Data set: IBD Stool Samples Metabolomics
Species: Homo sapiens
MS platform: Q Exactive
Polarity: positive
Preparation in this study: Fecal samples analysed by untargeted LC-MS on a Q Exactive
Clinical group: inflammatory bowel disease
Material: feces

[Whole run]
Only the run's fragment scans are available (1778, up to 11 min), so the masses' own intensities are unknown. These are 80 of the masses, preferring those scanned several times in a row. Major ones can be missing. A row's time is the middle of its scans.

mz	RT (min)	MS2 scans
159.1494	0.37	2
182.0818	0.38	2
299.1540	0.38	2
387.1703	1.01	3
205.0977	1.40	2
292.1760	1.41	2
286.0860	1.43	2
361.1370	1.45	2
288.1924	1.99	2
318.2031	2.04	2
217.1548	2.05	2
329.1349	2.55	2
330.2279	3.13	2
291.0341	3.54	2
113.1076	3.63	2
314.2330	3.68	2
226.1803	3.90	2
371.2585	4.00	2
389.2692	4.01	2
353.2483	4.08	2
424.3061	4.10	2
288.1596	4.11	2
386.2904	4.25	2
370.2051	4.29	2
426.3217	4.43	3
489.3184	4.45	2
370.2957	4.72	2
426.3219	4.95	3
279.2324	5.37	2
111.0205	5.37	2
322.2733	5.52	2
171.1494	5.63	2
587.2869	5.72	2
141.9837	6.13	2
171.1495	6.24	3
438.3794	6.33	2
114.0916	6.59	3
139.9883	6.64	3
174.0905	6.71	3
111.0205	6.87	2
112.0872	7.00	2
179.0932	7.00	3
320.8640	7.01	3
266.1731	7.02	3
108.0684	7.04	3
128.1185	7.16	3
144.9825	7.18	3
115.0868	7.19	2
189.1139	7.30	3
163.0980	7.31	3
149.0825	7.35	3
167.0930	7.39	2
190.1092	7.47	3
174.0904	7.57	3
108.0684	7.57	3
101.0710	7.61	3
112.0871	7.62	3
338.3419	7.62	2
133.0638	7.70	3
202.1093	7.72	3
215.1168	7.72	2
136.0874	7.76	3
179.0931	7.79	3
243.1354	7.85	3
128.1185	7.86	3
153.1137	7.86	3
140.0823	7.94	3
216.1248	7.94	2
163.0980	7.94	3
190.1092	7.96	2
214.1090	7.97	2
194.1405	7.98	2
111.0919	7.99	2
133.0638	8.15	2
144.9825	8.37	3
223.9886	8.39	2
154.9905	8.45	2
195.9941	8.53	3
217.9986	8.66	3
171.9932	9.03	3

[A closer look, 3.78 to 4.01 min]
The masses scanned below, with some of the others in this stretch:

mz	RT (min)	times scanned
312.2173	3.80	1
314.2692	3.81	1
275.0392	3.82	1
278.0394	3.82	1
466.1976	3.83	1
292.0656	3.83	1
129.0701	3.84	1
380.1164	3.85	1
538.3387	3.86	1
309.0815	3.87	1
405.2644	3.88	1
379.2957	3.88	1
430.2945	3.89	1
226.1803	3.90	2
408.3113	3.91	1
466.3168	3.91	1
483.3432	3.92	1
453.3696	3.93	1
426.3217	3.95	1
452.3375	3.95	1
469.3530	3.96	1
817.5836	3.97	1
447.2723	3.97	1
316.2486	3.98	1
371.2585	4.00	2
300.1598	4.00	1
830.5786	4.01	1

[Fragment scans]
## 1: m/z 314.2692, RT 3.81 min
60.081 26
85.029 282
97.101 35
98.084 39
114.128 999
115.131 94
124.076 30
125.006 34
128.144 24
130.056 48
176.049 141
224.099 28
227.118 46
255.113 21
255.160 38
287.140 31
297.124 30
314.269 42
Ion formula C18H36NO3+; adduct and structure open. A better scan would help confirm this.
Peak assignments: 314.269 = C18H36NO3+ precursor; 114.128 = C7H16N+; 85.029 = C4H5O2+

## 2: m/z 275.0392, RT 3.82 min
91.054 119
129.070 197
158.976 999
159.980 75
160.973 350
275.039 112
Best ion formula, uncertain: C16H13Cl2+.
Peak assignments: 275.039 = C16H13Cl2+ precursor; 158.976 = C7H5Cl2+; 129.070 = C10H9+; 91.054 = C7H7+

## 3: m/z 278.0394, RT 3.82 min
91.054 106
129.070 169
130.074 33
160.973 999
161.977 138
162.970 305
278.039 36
Reads as inorganic or metal-containing ion.

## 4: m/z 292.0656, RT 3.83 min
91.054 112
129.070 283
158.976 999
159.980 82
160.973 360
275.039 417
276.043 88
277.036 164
Ion formula C16H16Cl2N+; adduct and structure open.
Peak assignments: 275.039 = C16H13Cl2+ (NH3 lost); 158.976 = C7H5Cl2+; 129.070 = C10H9+; 91.054 = C7H7+

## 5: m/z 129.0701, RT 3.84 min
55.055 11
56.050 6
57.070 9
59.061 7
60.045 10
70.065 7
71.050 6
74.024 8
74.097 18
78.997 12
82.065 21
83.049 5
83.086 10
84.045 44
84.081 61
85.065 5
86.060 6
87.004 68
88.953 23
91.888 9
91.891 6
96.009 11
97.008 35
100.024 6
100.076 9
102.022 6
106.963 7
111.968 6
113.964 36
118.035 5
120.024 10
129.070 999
No confident formula. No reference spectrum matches.

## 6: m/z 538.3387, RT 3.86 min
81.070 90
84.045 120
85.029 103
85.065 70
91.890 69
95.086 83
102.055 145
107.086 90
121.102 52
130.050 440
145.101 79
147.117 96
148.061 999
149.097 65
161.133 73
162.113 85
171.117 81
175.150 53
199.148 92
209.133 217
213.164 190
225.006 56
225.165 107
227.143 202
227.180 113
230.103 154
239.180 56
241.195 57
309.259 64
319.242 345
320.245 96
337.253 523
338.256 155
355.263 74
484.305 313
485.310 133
Tentative: Glu-CA (C29H47NO8, [M+H]+), CC(CCC(=O)NC(CCC(=O)O)C(=O)O)C1CCC2C3C(O)CC4CC(O)CCC4(C)C3CC(O)C12C, or a close isomer. Ambiguous: Glu-aMCA (CC(CCC(=O)NC(CCC(=O)O)C(=O)O)C1CCC2C3C(O)C(O)C4CC(O)CCC4(C)C3CCC12C) fits too.
Peak assignments: 484.305 = C29H42NO5+ (3 H2O lost); 355.263 = C24H35O2+; 309.259 = C23H33+; 241.195 = C18H25+; 230.103 = C10H16NO5+; 227.180 = C17H23+; 227.143 = C16H19O+; 225.165 = C17H21+; 213.164 = C16H21+; 209.133 = C16H17+; 199.148 = C15H19+; 171.117 = C13H15+; 161.133 = C12H17+; 148.061 = C5H10NO4+; 147.117 = C11H15+; 145.101 = C11H13+; 130.050 = C5H8NO3+; 107.086 = C8H11+; 102.055 = C4H8NO2+; 95.086 = C7H11+; 84.045 = C4H6NO+

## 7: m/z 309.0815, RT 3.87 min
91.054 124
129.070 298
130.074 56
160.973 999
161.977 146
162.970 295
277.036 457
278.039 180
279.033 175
Small ions: 91.054 C7H7+. No confident formula. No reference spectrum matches.

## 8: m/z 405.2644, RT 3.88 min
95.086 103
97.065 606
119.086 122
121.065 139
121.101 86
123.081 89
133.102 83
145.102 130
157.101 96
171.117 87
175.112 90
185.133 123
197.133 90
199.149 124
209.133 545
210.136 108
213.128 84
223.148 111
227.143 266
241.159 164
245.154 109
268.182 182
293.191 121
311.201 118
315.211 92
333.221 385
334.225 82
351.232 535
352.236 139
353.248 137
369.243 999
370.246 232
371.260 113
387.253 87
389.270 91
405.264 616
[M+H]+ of C24H36O5; a weak lead is 7alpha,12alpha-dihydroxy-3-oxochol-4-en-24-oate, CC(CCC(=O)O)C1CCC2C3C(O)CC4=CC(=O)CCC4(C)C3CC(O)C12C or something close to it. Class: Steroids and steroid derivatives.
Structure candidates for C24H36O5 [M+H]+, most likely first: 7alpha,12alpha-dihydroxy-3-oxochol-4-en-24-oate, CC(CCC(=O)O)C1CCC2C3C(O)CC4=CC(=O)CCC4(C)C3CC(O)C12C, p=0.36; 3alpha,12alpha-Dihydroxy-6-oxo-5beta-chol-7-en-24-oic Acid, CC(CCC(=O)O)C1CCC2C3=CC(=O)C4CC(O)CCC4(C)C3CC(O)C21C, p=0.12; other, p=0.52
Peak assignments: 405.264 = C24H37O5+ precursor; 387.253 = C24H35O4+ (H2O lost); 369.243 = C24H33O3+ (2 H2O lost); 351.232 = C24H31O2+ (3 H2O lost); 333.221 = C24H29O+; 315.211 = C24H27+; 311.201 = C21H27O2+; 293.191 = C21H25O+; 268.182 = C19H24O+•; 245.154 = C16H21O2+; 241.159 = C17H21O+; 227.143 = C16H19O+; 213.128 = C15H17O+; 209.133 = C16H17+; 199.149 = C15H19+; 197.133 = C15H17+; 185.133 = C14H17+; 175.112 = C12H15O+; 171.117 = C13H15+; 157.101 = C12H13+; 145.102 = C11H13+; 133.102 = C10H13+; 123.081 = C8H11O+; 121.101 = C9H13+; 121.065 = C8H9O+; 119.086 = C9H11+; 97.065 = C6H9O+; 95.086 = C7H11+

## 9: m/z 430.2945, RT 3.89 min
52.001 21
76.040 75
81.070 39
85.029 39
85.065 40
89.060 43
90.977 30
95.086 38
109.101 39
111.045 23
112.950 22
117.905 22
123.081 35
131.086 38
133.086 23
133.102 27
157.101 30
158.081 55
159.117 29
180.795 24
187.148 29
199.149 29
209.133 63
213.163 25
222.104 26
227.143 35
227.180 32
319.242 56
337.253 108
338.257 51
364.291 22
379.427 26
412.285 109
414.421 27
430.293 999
Neutral losses: H2O to 412.285. Small ions: 158.081 C7H12NO3+, 157.101 C12H13+, 133.102 C10H13+, 133.086 C6H13O3+, 131.086 C10H11+, 123.081 C8H11O+, 109.101 C8H13+, 95.086 C7H11+, 89.060 C4H9O2+, 85.065 C5H9O+, 85.029 C4H5O2+, 81.070 C6H9+, 76.040 C2H6NO2+. Possible markers: 133.086 (polyethylene glycol unit), 89.060 (polyethylene glycol unit). No confident formula. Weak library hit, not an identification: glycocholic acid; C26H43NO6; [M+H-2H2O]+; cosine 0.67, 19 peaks. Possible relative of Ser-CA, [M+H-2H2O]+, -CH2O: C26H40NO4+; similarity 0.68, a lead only.

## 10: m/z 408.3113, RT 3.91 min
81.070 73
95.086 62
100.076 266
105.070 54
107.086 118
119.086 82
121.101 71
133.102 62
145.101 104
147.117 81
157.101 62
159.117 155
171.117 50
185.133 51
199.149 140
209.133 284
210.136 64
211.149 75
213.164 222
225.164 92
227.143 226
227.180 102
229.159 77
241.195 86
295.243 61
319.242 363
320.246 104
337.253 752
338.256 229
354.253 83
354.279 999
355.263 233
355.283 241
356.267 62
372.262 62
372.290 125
Level 3: related to the [M+H]+ ion of a known compound, CC(CCC(=O)OCCN)C1CCC2C3C(O)CC4CC(O)CCC4(C)C3CC(O)C12C, with -C2H4O (-44.0262 Da). Likely C24H41NO4, observed as [M+H]+. The formula is firmer than the structure.
Peak assignments: 372.290 = C24H38NO2+ (2 H2O lost); 355.263 = C24H35O2+ (2 H2O + NH3 lost); 354.279 = C24H36NO+ (3 H2O lost); 337.253 = C24H33O+; 319.242 = C24H31+; 295.243 = C22H31+; 213.164 = C16H21+; 211.149 = C16H19+; 209.133 = C16H17+; 199.149 = C15H19+; 185.133 = C14H17+; 171.117 = C13H15+; 159.117 = C12H15+; 157.101 = C12H13+; 147.117 = C11H15+; 133.102 = C10H13+; 121.101 = C9H13+; 119.086 = C9H11+; 107.086 = C8H11+; 105.070 = C8H9+; 100.076 = C5H10NO+; 95.086 = C7H11+

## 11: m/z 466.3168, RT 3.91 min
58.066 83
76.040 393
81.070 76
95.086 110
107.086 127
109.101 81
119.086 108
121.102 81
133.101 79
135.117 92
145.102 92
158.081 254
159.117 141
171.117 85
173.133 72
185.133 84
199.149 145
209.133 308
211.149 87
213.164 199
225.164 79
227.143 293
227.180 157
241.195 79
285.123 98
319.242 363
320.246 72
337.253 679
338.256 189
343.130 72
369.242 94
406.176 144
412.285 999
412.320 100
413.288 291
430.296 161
[M+H]+ of C26H43NO6. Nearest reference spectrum glycocholic acid, CC(CCC(=O)NCC(=O)O)C1CCC2C3C(O)CC4CC(O)CCC4(C)C3CC(O)C12C; the fit is partial, so an isomer is as likely.
Peak assignments: 430.296 = C26H40NO4+ (2 H2O lost); 412.285 = C26H38NO3+ (3 H2O lost); 337.253 = C24H33O+; 319.242 = C24H31+; 241.195 = C18H25+; 227.180 = C17H23+; 227.143 = C16H19O+; 225.164 = C17H21+; 213.164 = C16H21+; 211.149 = C16H19+; 209.133 = C16H17+; 199.149 = C15H19+; 185.133 = C14H17+; 173.133 = C13H17+; 171.117 = C13H15+; 159.117 = C12H15+; 158.081 = C7H12NO3+; 145.102 = C11H13+; 135.117 = C10H15+; 133.101 = C10H13+; 121.102 = C9H13+; 119.086 = C9H11+; 109.101 = C8H13+; 107.086 = C8H11+; 95.086 = C7H11+; 81.070 = C6H9+; 76.040 = C2H6NO2+

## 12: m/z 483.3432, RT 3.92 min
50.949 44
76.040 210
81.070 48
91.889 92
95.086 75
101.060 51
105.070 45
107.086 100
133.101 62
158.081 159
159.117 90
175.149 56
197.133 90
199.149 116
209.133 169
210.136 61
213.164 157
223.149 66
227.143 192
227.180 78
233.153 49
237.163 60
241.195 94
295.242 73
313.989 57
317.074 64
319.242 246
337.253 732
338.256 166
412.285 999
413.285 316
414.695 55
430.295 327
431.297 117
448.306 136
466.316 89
Appears at about the same time as scan 11, and the two masses fit one molecule, C26H43NO6, as [M+H]+ there and [M+NH4]+ here. [M+NH4]+ of C26H43NO6, probably glycocholic acid, CC(CCC(=O)NCC(=O)O)C1CCC2C3C(O)CC4CC(O)CCC4(C)C3CC(O)C12C. Class: Steroids and steroid derivatives.
Structure candidates for C26H43NO6 [M+NH4]+, most likely first: glycocholic acid, CC(CCC(=O)NCC(=O)O)C1CCC2C3C(O)CC4CC(O)CCC4(C)C3CC(O)C12C, p=0.70; glycohyocholic acid, CC(CCC(=O)NCC(=O)O)C1CCC2C3C(O)C(O)C4CC(O)CCC4(C)C3CCC12C, p=0.06; CC(CCC(=O)NCC(=O)O)C1CCC2C3(O)CCC4CC(O)CCC4(C)C3CC(O)C12C, p=0.03; other, p=0.21
Peak assignments: 466.316 = C26H44NO6+ (NH3 lost); 448.306 = C26H42NO5+ (H2O + NH3 lost); 412.285 = C26H38NO3+; 337.253 = C24H33O+; 319.242 = C24H31+; 241.195 = C18H25+; 237.163 = C18H21+; 233.153 = C15H21O2+; 227.180 = C17H23+; 227.143 = C16H19O+; 223.149 = C17H19+; 213.164 = C16H21+; 209.133 = C16H17+; 199.149 = C15H19+; 197.133 = C15H17+; 175.149 = C13H19+; 159.117 = C12H15+; 158.081 = C7H12NO3+ (*C(C)CCC(=O)NCC(=O)O); 133.101 = C10H13+; 107.086 = C8H11+; 105.070 = C8H9+; 101.060 = C5H9O2+; 95.086 = C7H11+; 81.070 = C6H9+; 76.040 = C2H6NO2+

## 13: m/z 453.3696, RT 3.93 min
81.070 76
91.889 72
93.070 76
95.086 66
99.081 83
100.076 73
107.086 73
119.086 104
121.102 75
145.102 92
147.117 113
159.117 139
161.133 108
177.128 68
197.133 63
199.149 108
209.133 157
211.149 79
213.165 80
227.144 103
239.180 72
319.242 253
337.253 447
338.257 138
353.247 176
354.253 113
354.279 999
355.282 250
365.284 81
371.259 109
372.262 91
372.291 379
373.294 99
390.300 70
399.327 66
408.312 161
Best ion formula, uncertain: C26H49N2O4+.
Peak assignments: 408.312 = C24H42NO4+ (C2H7N lost); 390.300 = C24H40NO3+; 372.291 = C24H38NO2+; 354.279 = C24H36NO+; 239.180 = C18H23+; 227.144 = C16H19O+; 213.165 = C16H21+; 211.149 = C16H19+; 209.133 = C16H17+; 199.149 = C15H19+; 197.133 = C15H17+; 177.128 = C12H17O+; 161.133 = C12H17+; 159.117 = C12H15+; 147.117 = C11H15+; 145.102 = C11H13+; 121.102 = C9H13+; 119.086 = C9H11+; 107.086 = C8H11+; 100.076 = C5H10NO+; 99.081 = C6H11O+; 95.086 = C7H11+; 93.070 = C7H9+; 81.070 = C6H9+

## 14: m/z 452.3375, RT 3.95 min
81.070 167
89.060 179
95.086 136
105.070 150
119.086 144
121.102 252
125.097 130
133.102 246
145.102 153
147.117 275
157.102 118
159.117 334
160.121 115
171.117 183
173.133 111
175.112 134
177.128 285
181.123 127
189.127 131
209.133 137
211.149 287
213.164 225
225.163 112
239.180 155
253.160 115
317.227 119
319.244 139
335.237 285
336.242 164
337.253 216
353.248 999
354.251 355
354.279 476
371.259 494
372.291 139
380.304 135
Best ion formula, uncertain: C26H46NO5+.
Peak assignments: 372.291 = C24H38NO2+; 371.259 = C24H35O3+; 354.279 = C24H36NO+; 353.248 = C24H33O2+; 337.253 = C24H33O+; 335.237 = C24H31O+; 239.180 = C18H23+; 225.163 = C17H21+; 213.164 = C16H21+; 211.149 = C16H19+; 209.133 = C16H17+; 189.127 = C13H17O+; 181.123 = C11H17O2+; 177.128 = C12H17O+; 175.112 = C12H15O+; 173.133 = C13H17+; 171.117 = C13H15+; 159.117 = C12H15+; 157.102 = C12H13+; 147.117 = C11H15+; 145.102 = C11H13+; 133.102 = C10H13+; 125.097 = C8H13O+; 121.102 = C9H13+; 119.086 = C9H11+; 105.070 = C8H9+; 95.086 = C7H11+; 81.070 = C6H9+

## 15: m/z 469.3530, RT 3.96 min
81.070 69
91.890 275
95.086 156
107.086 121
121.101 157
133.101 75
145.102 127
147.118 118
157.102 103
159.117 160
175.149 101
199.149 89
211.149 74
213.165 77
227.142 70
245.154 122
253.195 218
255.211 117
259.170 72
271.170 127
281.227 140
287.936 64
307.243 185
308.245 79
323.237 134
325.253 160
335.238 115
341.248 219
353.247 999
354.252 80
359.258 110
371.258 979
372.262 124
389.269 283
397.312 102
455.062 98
Best ion formula, uncertain: C27H49O6+. This ion alone may not settle the call.
Peak assignments: 389.269 = C24H37O4+; 371.258 = C24H35O3+; 353.247 = C24H33O2+; 255.211 = C19H27+; 253.195 = C19H25+; 245.154 = C16H21O2+; 213.165 = C16H21+; 211.149 = C16H19+; 199.149 = C15H19+; 175.149 = C13H19+; 159.117 = C12H15+; 157.102 = C12H13+; 147.118 = C11H15+; 145.102 = C11H13+; 133.101 = C10H13+; 121.101 = C9H13+; 107.086 = C8H11+; 95.086 = C7H11+; 81.070 = C6H9+

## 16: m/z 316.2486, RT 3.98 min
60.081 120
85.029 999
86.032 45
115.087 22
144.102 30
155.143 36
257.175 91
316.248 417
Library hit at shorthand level: CAR 10:0 | C17H33NO4 | [M+H]+.
Peak assignments: 316.248 = C17H34NO4+ precursor; 257.175 = C14H25O4+ (C3H9N lost); 155.143 = C10H19O+; 144.102 = C7H14NO2+; 85.029 = C4H5O2+; 60.081 = C3H10N+

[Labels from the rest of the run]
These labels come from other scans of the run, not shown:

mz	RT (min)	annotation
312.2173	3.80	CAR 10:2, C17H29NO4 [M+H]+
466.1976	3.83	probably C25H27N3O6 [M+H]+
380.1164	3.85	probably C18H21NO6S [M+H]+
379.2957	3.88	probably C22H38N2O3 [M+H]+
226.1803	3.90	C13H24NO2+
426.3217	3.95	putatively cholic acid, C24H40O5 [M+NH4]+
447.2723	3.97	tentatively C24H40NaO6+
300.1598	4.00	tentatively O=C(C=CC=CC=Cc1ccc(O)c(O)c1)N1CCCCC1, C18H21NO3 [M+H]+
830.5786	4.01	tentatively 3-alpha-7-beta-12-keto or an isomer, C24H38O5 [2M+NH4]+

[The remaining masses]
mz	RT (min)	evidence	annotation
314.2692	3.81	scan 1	probably C18H36NO3+
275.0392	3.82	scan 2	tentatively C16H13Cl2+
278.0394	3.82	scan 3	probably an inorganic or metal-containing ion
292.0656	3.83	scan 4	C16H16Cl2N+
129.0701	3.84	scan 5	unknown
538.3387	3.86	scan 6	tentatively Glu-CA or an isomer, C29H47NO8 [M+H]+
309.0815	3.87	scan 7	unknown
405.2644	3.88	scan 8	tentatively 7alpha,12alpha-dihydroxy-3-oxochol-4-en-24-oate or an isomer, C24H36O5 [M+H]+
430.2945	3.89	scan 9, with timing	probably [M+H-2H2O]+ of the molecule that gives 483.3432 (likely glycocholic acid)
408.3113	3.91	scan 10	probably C24H41NO4 [M+H]+
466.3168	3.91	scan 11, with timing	probably [M+H]+ of the molecule that gives 483.3432 (likely glycocholic acid)
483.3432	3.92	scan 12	likely glycocholic acid, C26H43NO6 [M+NH4]+
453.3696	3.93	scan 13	tentatively C26H49N2O4+
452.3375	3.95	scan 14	tentatively C26H46NO5+
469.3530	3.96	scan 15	tentatively C27H49O6+
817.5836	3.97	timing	probably [2M+H]+ of the molecule that gives 426.3217 (putatively cholic acid)
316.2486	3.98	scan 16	putatively CAR 10:0, C17H33NO4 [M+H]+
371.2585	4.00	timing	probably [M+H-2H2O]+ of the molecule that gives 830.5786 (tentatively 3-alpha-7-beta-12-keto or an isomer)

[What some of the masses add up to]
- At 3.92 min, 3 masses probably come from one molecule, likely glycocholic acid (C26H43NO6): 483.3432 [M+NH4]+, 466.3168 [M+H]+ and 430.2945 [M+H-2H2O]+.
- At 3.95 min, 2 masses probably come from one molecule, putatively cholic acid (C24H40O5): 426.3217 [M+NH4]+ and 817.5836 [2M+H]+.
- At 4.01 min, 2 masses probably come from one molecule, tentatively 3-alpha-7-beta-12-keto or an isomer (C24H38O5): 830.5786 [2M+NH4]+ and 371.2585 [M+H-2H2O]+.